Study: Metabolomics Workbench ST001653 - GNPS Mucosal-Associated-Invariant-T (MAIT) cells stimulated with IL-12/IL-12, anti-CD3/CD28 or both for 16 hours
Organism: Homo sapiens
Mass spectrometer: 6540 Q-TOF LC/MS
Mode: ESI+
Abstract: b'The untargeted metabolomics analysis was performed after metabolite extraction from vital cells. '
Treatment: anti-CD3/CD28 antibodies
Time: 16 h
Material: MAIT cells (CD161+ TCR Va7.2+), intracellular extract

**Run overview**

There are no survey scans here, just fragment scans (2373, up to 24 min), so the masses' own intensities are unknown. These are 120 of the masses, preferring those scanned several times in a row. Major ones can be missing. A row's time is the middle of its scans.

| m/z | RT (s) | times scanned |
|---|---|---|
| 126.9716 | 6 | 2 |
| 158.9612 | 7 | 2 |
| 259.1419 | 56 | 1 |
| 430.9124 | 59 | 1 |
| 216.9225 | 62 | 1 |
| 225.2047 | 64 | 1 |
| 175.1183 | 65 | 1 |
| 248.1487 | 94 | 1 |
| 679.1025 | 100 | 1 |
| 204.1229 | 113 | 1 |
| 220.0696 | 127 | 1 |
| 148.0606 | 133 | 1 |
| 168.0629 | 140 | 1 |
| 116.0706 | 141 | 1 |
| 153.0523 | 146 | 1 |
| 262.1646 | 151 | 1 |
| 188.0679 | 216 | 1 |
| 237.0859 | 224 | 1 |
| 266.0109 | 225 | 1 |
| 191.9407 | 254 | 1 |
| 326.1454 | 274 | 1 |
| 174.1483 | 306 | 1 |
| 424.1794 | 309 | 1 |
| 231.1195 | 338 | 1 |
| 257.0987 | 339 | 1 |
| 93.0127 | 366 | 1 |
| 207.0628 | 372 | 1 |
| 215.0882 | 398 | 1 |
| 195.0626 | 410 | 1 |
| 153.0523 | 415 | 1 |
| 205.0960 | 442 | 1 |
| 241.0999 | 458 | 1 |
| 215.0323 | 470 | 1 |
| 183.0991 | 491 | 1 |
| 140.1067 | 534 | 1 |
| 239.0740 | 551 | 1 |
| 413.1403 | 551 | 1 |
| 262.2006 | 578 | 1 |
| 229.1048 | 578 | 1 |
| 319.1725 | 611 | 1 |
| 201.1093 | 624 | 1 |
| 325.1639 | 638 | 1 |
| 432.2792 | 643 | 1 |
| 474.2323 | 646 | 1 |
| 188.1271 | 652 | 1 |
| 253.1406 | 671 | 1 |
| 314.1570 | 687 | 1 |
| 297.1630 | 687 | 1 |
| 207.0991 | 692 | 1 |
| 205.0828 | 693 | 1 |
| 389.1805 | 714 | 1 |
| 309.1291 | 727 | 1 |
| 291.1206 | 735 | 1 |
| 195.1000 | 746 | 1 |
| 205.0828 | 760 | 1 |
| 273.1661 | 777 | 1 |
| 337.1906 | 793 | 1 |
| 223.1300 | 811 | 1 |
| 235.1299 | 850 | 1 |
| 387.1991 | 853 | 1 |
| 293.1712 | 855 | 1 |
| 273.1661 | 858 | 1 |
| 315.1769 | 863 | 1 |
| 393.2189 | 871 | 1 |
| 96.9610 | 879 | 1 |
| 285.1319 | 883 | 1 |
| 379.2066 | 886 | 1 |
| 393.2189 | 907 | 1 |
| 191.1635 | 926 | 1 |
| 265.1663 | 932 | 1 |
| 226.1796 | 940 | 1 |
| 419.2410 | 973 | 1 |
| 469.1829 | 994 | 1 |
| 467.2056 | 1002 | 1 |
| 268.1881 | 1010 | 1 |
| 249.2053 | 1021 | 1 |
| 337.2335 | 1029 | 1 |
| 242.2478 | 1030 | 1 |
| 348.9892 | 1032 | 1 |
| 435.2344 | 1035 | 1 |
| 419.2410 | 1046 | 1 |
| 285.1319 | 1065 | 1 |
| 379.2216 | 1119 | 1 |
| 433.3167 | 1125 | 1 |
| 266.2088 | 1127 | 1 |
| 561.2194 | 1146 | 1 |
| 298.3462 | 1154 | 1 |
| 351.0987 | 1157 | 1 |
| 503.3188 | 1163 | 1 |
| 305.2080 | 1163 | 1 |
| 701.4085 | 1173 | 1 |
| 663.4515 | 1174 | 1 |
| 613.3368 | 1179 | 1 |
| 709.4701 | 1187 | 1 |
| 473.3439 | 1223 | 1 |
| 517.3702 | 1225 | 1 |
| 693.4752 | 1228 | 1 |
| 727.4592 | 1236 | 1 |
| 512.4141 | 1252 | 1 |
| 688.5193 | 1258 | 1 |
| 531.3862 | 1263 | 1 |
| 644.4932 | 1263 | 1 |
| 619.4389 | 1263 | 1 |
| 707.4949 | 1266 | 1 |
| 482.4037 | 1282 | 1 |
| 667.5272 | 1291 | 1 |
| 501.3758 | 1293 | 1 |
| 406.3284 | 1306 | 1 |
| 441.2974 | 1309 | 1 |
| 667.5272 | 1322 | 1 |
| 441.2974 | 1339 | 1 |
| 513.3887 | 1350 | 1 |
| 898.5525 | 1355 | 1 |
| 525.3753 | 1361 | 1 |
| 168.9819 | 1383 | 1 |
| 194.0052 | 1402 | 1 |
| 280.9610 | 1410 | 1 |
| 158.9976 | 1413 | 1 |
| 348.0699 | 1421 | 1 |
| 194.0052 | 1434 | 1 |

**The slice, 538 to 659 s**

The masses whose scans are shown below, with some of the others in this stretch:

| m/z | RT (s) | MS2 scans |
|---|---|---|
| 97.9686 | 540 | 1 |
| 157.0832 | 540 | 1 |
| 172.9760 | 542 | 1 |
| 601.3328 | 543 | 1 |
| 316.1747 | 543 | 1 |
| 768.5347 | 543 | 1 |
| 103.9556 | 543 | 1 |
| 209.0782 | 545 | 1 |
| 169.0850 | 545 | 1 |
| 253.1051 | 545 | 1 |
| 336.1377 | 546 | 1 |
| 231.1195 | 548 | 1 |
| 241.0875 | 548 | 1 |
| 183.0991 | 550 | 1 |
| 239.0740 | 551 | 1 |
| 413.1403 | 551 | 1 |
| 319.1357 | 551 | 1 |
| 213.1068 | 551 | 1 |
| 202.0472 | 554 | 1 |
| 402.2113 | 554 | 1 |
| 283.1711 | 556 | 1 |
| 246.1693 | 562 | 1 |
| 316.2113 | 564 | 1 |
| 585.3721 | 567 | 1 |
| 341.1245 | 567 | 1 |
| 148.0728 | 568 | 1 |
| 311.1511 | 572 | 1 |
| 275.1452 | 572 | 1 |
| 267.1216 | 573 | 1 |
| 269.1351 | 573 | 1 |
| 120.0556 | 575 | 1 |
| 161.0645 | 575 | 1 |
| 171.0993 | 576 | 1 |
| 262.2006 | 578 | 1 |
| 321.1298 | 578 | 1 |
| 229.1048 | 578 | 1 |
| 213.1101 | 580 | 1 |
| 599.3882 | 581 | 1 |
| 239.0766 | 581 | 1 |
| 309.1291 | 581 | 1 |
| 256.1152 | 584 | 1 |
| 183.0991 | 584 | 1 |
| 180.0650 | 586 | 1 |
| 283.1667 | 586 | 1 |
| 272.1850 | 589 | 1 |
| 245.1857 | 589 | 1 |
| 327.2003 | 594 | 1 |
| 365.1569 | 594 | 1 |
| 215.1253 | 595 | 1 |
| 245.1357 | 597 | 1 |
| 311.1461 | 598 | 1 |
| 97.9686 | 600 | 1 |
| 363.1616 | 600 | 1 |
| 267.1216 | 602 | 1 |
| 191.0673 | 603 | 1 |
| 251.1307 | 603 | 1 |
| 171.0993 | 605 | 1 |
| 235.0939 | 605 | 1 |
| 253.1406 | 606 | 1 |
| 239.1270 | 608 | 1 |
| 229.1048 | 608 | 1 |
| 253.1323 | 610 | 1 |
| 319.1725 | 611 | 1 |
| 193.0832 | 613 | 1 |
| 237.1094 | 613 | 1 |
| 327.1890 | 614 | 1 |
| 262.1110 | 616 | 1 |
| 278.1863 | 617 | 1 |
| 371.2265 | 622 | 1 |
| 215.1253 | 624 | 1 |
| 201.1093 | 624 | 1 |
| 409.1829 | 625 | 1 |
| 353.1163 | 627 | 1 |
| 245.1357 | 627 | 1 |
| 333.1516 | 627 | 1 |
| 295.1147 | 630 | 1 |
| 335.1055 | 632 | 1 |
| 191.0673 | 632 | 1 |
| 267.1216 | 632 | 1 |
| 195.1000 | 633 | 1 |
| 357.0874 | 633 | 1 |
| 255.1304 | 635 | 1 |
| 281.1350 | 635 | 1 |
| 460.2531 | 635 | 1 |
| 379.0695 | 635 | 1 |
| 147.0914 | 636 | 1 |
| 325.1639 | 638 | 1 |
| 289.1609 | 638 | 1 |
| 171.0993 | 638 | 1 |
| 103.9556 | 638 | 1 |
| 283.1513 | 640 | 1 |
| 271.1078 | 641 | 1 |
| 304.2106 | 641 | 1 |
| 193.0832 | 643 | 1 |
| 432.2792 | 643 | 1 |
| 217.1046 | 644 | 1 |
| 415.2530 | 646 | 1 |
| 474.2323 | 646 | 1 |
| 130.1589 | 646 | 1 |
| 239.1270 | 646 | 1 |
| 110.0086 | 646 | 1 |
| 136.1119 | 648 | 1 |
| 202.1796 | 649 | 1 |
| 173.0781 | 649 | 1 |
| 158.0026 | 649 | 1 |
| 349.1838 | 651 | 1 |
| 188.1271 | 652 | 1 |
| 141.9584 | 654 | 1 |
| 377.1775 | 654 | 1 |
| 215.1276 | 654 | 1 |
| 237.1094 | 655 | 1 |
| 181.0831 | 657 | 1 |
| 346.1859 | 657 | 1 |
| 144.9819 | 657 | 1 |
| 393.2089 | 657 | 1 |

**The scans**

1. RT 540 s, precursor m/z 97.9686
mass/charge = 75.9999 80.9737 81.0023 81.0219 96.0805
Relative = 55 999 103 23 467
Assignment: Likely inorganic or metal-containing ion. A better scan would help confirm this. Confidence 0.76.

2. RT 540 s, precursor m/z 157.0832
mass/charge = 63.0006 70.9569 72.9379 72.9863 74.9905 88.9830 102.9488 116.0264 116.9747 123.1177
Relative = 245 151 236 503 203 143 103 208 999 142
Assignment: Likely inorganic or metal-containing ion. A better scan would help confirm this. Confidence 0.78.

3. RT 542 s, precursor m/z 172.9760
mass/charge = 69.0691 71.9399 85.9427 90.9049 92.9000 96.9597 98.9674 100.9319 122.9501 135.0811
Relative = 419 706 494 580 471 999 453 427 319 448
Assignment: Likely inorganic or metal-containing ion. Confidence 0.65.

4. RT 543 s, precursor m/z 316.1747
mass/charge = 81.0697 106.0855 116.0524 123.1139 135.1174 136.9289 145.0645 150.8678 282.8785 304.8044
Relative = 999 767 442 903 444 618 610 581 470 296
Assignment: Best ion formula, uncertain: C15H26NO6+. Some main peaks are unassigned, so the spectrum may be mixed.

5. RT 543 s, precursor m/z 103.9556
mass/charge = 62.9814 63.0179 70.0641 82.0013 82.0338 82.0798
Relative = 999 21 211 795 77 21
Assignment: Likely inorganic or metal-containing ion. A better scan would help confirm this. Confidence 0.77.

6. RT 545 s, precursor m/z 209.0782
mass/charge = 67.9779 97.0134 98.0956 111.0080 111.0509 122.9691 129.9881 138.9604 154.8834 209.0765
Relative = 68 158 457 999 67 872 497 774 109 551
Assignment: Formula: undetermined. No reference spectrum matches.

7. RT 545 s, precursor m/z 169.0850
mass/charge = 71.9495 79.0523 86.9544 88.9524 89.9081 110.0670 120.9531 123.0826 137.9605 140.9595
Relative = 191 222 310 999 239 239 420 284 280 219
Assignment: Composition C9H13O3+; not identified further. A better scan would help confirm this. Some main peaks are unassigned, so the spectrum may be mixed.

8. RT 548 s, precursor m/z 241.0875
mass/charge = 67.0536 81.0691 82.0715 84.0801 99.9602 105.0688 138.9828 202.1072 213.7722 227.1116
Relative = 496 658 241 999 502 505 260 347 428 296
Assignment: Small ions: 105.0688 C8H9+, 81.0691 C6H9+, 67.0536 C5H7+. Formula: undetermined. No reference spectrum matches.

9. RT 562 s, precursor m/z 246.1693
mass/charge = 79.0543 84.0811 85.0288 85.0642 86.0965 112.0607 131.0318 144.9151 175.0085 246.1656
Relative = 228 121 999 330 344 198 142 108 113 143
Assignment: Composition C12H24NO4+; not identified further. Confidence 1.00.
Peak assignments: 86.0965 = C5H12N+ (loss of C7H12O4); 85.0642 = C5H9O+ (loss of C7H15NO3); 85.0288 = C4H5O2+ (loss of C8H19NO2); 84.0811 = C5H10N+ (loss of C7H14O4); 79.0543 = C6H7+

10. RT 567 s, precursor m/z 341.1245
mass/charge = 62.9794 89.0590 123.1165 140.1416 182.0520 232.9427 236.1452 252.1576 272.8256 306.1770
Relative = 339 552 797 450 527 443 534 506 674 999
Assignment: Small ions: 123.1165 C9H15+, 89.0590 C4H9O2+. Commonly read as 89.0590 (polyethylene glycol unit), though other structures fit. Formula: undetermined. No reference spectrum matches.

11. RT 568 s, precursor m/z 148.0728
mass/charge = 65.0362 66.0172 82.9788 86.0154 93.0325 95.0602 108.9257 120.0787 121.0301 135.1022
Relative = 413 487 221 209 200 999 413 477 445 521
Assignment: Precursor loses CO to 120.0787. Small ions: 95.0602 C5H7N2+. Formula: undetermined. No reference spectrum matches.

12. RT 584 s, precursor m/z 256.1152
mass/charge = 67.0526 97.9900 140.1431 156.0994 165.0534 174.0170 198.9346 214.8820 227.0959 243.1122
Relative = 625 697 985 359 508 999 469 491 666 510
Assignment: Formula: undetermined. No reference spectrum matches.

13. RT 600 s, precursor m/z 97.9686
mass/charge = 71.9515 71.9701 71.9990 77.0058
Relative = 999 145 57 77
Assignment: Likely inorganic or metal-containing ion. Confidence 0.65.

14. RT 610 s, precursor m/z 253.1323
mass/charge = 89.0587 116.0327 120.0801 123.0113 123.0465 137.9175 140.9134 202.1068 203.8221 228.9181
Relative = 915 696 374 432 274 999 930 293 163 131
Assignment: Small ions: 120.0801 C8H10N+, 89.0587 C4H9O2+. Commonly read as 120.0801 (phenylalanine immonium), 89.0587 (polyethylene glycol unit), though other structures fit. Formula: undetermined. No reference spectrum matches.

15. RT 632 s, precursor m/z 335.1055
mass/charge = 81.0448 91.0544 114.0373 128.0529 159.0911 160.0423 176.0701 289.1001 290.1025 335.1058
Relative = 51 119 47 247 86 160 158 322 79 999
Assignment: Level 3: C16H18N2O4S | [M+H]+ | Penicillin G or isomer | CC1(C)SC2C(NC(=O)Cc3ccccc3)C(=O)N2C1C(=O)O. Compound class: Organic acids and derivatives / Carboxylic acids and derivatives.
Peak assignments: 335.1058 = C16H19N2O4S+ precursor; 289.1001 = C15H17N2O2S+ (loss of CH2O2); 176.0701 = C10H10NO2+ (loss of C6H9NO2S); 160.0423 = C6H10NO2S+ (loss of C10H9NO2); 159.0911 = C10H11N2+ (loss of C6H8O4S); 128.0529 = C6H10NS+

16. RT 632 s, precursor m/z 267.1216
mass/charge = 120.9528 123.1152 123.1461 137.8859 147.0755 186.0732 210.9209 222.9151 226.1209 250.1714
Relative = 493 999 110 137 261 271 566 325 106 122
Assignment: Small ions: 147.0755 C5H11N2O3+. Formula: undetermined. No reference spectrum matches.

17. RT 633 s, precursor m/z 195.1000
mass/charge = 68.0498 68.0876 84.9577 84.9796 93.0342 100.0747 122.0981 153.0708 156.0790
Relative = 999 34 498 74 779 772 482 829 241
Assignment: Formula: undetermined. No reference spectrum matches.

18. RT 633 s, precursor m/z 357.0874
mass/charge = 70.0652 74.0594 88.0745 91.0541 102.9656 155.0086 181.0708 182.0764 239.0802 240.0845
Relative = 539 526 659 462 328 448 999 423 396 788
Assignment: Elutes with scan 15, and the two masses fit one molecule, C16H18N2O4S, as [M+H]+ there and [M+Na]+ here. Tentatively Penicillin G, CC1(C)SC2C(NC(=O)Cc3ccccc3)C(=O)N2C1C(=O)O or a related isomer (C16H18N2O4S, [M+Na]+). A better scan would help confirm this. Confidence 0.57.
Peak assignments: 240.0845 = C15H14NS+ (loss of CH4NNaO4); 239.0802 = C14H11N2O2+; 155.0086 = C5H3N2O4+; 91.0541 = C7H7+; 74.0594 = C3H8NO+; 70.0652 = C4H8N+

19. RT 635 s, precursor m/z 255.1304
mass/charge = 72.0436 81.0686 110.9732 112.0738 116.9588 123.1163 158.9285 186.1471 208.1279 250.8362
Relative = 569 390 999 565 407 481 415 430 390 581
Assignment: Small ions: 72.0436 C3H6NO+. Formula: undetermined. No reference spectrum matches.

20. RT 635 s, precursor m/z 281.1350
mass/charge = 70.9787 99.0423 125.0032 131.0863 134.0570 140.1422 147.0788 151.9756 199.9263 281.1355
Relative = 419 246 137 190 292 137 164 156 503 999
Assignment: Small ions: 131.0863 C10H11+. Formula: undetermined. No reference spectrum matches.

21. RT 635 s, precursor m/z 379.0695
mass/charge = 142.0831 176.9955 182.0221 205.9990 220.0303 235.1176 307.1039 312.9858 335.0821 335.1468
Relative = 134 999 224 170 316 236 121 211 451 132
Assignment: Comes out with scan 15, and together they fit one molecule, C16H18N2O4S, as [M+H]+ there and [M+2Na-H]+ here. From this scan alone: Formula candidates: C15H15N4O6S+, score 0.08. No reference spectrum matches.

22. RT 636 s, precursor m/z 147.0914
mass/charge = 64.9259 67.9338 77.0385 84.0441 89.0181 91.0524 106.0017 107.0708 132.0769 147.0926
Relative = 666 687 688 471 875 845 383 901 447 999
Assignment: Composition C9H11N2+; not identified further. A better scan would help confirm this. Some main peaks are unassigned, so the spectrum may be mixed.

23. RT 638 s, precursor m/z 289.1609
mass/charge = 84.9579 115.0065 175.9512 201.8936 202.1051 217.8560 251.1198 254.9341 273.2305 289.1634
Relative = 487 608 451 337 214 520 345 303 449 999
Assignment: Formula: undetermined. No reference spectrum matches.

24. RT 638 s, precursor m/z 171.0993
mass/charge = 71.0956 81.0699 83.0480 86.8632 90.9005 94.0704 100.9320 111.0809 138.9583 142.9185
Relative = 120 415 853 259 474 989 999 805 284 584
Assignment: Formula: undetermined. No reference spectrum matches.

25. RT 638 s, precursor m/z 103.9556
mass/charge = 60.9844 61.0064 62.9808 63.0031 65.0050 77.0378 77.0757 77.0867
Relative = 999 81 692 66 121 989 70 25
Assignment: Likely inorganic or metal-containing ion. Confidence 0.80.

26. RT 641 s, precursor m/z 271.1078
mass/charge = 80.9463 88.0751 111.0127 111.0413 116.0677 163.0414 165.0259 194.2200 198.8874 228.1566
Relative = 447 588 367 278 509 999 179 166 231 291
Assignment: Small ions: 88.0751 C4H10NO+. Formula: undetermined. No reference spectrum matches.

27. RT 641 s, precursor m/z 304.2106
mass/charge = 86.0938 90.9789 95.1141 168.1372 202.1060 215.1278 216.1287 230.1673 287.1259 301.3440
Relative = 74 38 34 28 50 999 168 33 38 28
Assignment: Formula candidates: C15H30NO5+, score 0.21. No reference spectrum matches.

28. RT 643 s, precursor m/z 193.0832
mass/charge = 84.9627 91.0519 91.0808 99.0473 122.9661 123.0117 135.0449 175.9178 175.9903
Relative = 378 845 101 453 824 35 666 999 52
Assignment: Best ion formula, uncertain: C9H14NaO3+. Another ion of the same compound would help confirm this. Some main peaks are unassigned, so the spectrum may be mixed.

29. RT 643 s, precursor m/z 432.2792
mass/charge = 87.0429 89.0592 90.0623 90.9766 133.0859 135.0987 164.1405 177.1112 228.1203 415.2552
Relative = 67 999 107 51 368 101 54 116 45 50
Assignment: Best ion formula, uncertain: C18H42NO10+. Another ion of the same compound would help confirm this. Confidence 0.89.
Peak assignments: 415.2552 = C18H39O10+ (loss of NH3); 177.1112 = C8H17O4+; 133.0859 = C6H13O3+; 89.0592 = C4H9O2+

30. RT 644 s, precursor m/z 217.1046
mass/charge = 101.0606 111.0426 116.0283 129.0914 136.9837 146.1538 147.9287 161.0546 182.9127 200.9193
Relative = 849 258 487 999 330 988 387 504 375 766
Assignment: Formula: undetermined. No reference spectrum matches.

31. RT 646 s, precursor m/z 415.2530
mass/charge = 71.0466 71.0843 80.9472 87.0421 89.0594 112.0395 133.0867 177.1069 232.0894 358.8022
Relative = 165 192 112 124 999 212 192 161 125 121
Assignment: Likely Nonaethylene glycol, OCCOCCOCCOCCOCCOCCOCCOCCOCCO (C18H38O10, [M+H]+).

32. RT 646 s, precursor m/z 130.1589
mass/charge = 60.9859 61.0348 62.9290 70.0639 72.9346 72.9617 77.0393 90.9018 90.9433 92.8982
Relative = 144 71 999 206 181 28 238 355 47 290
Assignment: Composition C8H20N+; not identified further. Some main peaks are unassigned, so the spectrum may be mixed.

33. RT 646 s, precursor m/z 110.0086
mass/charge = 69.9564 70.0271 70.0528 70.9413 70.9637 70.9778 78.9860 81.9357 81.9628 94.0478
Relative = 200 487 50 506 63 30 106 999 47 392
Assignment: Likely inorganic or metal-containing ion. Confidence 0.65.

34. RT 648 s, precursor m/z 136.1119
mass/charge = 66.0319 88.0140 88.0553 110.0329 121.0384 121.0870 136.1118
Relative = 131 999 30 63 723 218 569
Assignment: Best ion formula, uncertain: C9H14N+. Some main peaks are unassigned, so the spectrum may be mixed.

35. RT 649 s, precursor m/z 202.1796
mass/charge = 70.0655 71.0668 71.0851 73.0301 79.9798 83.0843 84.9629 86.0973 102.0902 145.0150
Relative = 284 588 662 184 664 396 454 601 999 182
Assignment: Ion C11H24NO2+, likely [M+H]+ of C11H23NO2; structure open.

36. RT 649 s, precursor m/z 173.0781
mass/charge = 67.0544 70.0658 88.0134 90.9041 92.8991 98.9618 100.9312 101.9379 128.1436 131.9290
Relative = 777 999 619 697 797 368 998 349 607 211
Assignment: Formula: undetermined. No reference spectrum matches.

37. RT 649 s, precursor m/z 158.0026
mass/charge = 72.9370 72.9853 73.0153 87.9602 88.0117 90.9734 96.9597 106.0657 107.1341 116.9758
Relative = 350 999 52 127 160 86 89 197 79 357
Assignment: Likely inorganic or metal-containing ion. Confidence 0.80.

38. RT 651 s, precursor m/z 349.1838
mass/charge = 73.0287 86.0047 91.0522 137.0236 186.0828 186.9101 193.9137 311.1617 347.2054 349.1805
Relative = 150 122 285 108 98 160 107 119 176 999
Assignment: Small ions: 73.0287 C3H5O2+. Formula: undetermined. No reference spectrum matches.

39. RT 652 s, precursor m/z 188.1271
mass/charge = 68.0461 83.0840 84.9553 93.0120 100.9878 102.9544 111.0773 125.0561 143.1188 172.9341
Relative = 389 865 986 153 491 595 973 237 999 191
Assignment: Composition C9H18NO3+; not identified further. A better scan would help confirm this. Some main peaks are unassigned, so the spectrum may be mixed.

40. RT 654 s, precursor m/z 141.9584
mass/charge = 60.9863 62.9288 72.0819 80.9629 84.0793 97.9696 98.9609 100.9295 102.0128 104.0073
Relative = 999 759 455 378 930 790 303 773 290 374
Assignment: Likely inorganic or metal-containing ion. Confidence 0.65.

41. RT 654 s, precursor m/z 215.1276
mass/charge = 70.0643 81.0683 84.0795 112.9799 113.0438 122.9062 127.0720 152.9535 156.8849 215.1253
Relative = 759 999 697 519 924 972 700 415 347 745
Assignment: Small ions: 70.0643 C4H8N+. Commonly read as 70.0643 (proline immonium), though other structures fit. Formula: undetermined. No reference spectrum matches.

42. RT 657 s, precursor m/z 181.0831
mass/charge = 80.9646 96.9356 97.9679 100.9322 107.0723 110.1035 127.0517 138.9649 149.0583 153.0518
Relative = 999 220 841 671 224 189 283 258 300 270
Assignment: Precursor loses C2H4 to 153.0518, 3 H2O to 127.0517. Formula: undetermined. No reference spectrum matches.

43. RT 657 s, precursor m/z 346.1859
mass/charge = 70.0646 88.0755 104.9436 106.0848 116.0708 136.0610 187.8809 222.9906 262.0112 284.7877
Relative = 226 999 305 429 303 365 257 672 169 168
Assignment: Small ions: 116.0708 C5H10NO2+, 88.0755 C4H10NO+, 70.0646 C4H8N+. Commonly read as 70.0646 (proline immonium), though other structures fit. Formula: undetermined. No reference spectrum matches.

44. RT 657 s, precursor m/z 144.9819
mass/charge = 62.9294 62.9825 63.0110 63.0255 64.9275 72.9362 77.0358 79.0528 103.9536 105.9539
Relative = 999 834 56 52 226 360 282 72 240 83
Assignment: Likely inorganic or metal-containing ion. Confidence 0.80.

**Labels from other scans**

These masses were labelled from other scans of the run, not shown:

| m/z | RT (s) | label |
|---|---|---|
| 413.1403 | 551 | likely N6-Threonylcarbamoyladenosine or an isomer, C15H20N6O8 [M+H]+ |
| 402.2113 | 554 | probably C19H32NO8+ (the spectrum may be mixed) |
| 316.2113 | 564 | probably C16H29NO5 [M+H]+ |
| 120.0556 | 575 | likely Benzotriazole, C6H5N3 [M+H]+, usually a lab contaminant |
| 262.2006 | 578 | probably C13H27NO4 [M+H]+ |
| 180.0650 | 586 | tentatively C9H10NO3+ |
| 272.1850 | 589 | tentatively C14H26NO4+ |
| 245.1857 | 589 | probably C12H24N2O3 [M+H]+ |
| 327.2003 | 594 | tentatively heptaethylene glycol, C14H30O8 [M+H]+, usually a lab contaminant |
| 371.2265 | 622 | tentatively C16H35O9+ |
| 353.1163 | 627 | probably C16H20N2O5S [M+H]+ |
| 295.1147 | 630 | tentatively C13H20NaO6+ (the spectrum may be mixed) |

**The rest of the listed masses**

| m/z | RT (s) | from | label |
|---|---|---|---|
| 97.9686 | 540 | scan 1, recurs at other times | probably an inorganic or metal-containing ion (perhaps background, or a peak's tail) |
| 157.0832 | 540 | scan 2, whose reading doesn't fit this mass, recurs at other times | unknown (perhaps background, or a peak's tail) |
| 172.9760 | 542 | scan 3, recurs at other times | probably an inorganic or metal-containing ion (perhaps background, or a peak's tail) |
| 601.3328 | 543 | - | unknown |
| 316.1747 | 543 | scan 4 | tentatively C15H26NO6+ (the spectrum may be mixed) |
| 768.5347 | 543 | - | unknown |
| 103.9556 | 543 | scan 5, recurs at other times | probably an inorganic or metal-containing ion (perhaps background, or a peak's tail) |
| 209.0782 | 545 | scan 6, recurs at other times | unknown (perhaps background, or a peak's tail) |
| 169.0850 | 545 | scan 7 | probably C9H13O3+ (the spectrum may be mixed) |
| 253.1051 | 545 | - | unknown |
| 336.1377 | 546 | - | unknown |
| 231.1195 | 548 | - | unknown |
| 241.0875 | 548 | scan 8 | unknown |
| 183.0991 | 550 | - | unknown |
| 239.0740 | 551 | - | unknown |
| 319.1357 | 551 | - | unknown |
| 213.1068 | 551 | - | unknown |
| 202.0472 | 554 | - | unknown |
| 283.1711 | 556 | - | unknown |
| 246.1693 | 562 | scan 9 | C12H24NO4+ |
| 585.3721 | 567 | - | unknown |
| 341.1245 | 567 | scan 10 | unknown |
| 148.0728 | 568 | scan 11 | unknown |
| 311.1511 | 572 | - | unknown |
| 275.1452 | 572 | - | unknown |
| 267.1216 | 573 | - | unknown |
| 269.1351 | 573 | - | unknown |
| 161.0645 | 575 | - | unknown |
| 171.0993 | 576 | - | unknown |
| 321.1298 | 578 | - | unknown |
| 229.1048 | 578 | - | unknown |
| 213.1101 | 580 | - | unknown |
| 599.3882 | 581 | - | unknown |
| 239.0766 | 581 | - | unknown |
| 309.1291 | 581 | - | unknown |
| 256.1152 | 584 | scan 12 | unknown |
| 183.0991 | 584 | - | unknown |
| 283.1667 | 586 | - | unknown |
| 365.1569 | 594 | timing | probably [M+K]+ of the molecule that gives 327.2003 (tentatively heptaethylene glycol), usually a lab contaminant |
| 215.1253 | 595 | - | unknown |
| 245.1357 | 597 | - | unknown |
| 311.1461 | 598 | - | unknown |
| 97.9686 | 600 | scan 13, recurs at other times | probably an inorganic or metal-containing ion (perhaps background, or a peak's tail) |
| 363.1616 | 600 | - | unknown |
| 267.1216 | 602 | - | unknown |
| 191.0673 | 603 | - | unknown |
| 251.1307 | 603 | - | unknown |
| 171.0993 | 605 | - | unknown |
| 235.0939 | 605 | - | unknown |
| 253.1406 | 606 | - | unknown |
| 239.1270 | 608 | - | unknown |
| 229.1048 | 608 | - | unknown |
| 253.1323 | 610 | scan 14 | unknown |
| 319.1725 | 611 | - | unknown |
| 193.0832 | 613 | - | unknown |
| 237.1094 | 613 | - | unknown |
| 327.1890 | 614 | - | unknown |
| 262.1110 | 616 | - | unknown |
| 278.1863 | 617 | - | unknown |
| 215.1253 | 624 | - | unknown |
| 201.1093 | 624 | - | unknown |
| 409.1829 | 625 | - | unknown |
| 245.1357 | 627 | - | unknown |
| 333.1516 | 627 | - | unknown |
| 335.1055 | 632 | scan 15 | tentatively Penicillin G or an isomer, C16H18N2O4S [M+H]+ |
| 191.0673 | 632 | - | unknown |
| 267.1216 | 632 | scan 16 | unknown |
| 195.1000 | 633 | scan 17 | unknown |
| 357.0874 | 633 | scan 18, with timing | probably [M+Na]+ of the molecule that gives 335.1055 (tentatively Penicillin G or an isomer) |
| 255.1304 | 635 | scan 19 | unknown |
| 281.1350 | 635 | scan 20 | unknown |
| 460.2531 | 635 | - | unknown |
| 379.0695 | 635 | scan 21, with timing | probably [M+2Na-H]+ of the molecule that gives 335.1055 (tentatively Penicillin G or an isomer) |
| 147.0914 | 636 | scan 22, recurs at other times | probably C9H11N2+ (the spectrum may be mixed) (perhaps background, or a peak's tail) |
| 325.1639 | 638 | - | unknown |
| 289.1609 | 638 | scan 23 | unknown |
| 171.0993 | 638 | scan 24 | unknown |
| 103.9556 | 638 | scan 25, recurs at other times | probably an inorganic or metal-containing ion (perhaps background, or a peak's tail) |
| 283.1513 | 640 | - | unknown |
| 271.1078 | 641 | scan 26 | unknown |
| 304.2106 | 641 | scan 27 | unknown |
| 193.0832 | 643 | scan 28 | tentatively C9H14NaO3+ (the spectrum may be mixed) |
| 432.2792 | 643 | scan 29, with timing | probably [M+NH4]+ of the molecule that gives 415.2530 (likely Nonaethylene glycol), usually a lab contaminant |
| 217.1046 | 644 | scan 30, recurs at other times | unknown (perhaps background, or a peak's tail) |
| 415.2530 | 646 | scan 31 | likely Nonaethylene glycol, C18H38O10 [M+H]+, usually a lab contaminant |
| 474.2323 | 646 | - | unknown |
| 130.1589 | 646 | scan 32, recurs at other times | probably C8H20N+ (the spectrum may be mixed) (perhaps background, or a peak's tail) |
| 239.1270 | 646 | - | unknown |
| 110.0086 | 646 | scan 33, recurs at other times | probably an inorganic or metal-containing ion (perhaps background, or a peak's tail) |
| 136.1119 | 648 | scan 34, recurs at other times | tentatively C9H14N+ (the spectrum may be mixed) (perhaps background, or a peak's tail) |
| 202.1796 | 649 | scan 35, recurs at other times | probably C11H23NO2 [M+H]+ (perhaps background, or a peak's tail) |
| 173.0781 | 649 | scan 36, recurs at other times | unknown (perhaps background, or a peak's tail) |
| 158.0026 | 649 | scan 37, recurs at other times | probably an inorganic or metal-containing ion (perhaps background, or a peak's tail) |
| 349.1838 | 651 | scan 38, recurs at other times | unknown (perhaps background, or a peak's tail) |
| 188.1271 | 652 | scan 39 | probably C9H18NO3+ (the spectrum may be mixed) |
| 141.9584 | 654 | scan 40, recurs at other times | probably an inorganic or metal-containing ion (perhaps background, or a peak's tail) |
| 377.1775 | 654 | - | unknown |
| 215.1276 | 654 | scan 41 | unknown |
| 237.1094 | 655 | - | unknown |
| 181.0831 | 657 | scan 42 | unknown |
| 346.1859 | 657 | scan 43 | unknown |
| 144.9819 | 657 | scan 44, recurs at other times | probably an inorganic or metal-containing ion (perhaps background, or a peak's tail) |
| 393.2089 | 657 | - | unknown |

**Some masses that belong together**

- At 594 s, 2 masses probably come from one molecule, tentatively heptaethylene glycol (C14H30O8), usually a lab contaminant: 327.2003 [M+H]+ and 365.1569 [M+K]+.
- At 632 s, 3 masses probably come from one molecule, tentatively Penicillin G or an isomer (C16H18N2O4S): 335.1055 [M+H]+, 357.0874 [M+Na]+ and 379.0695 [M+2Na-H]+.
- At 646 s, 2 masses probably come from one molecule, likely Nonaethylene glycol (C18H38O10), usually a lab contaminant: 415.2530 [M+H]+ and 432.2792 [M+NH4]+.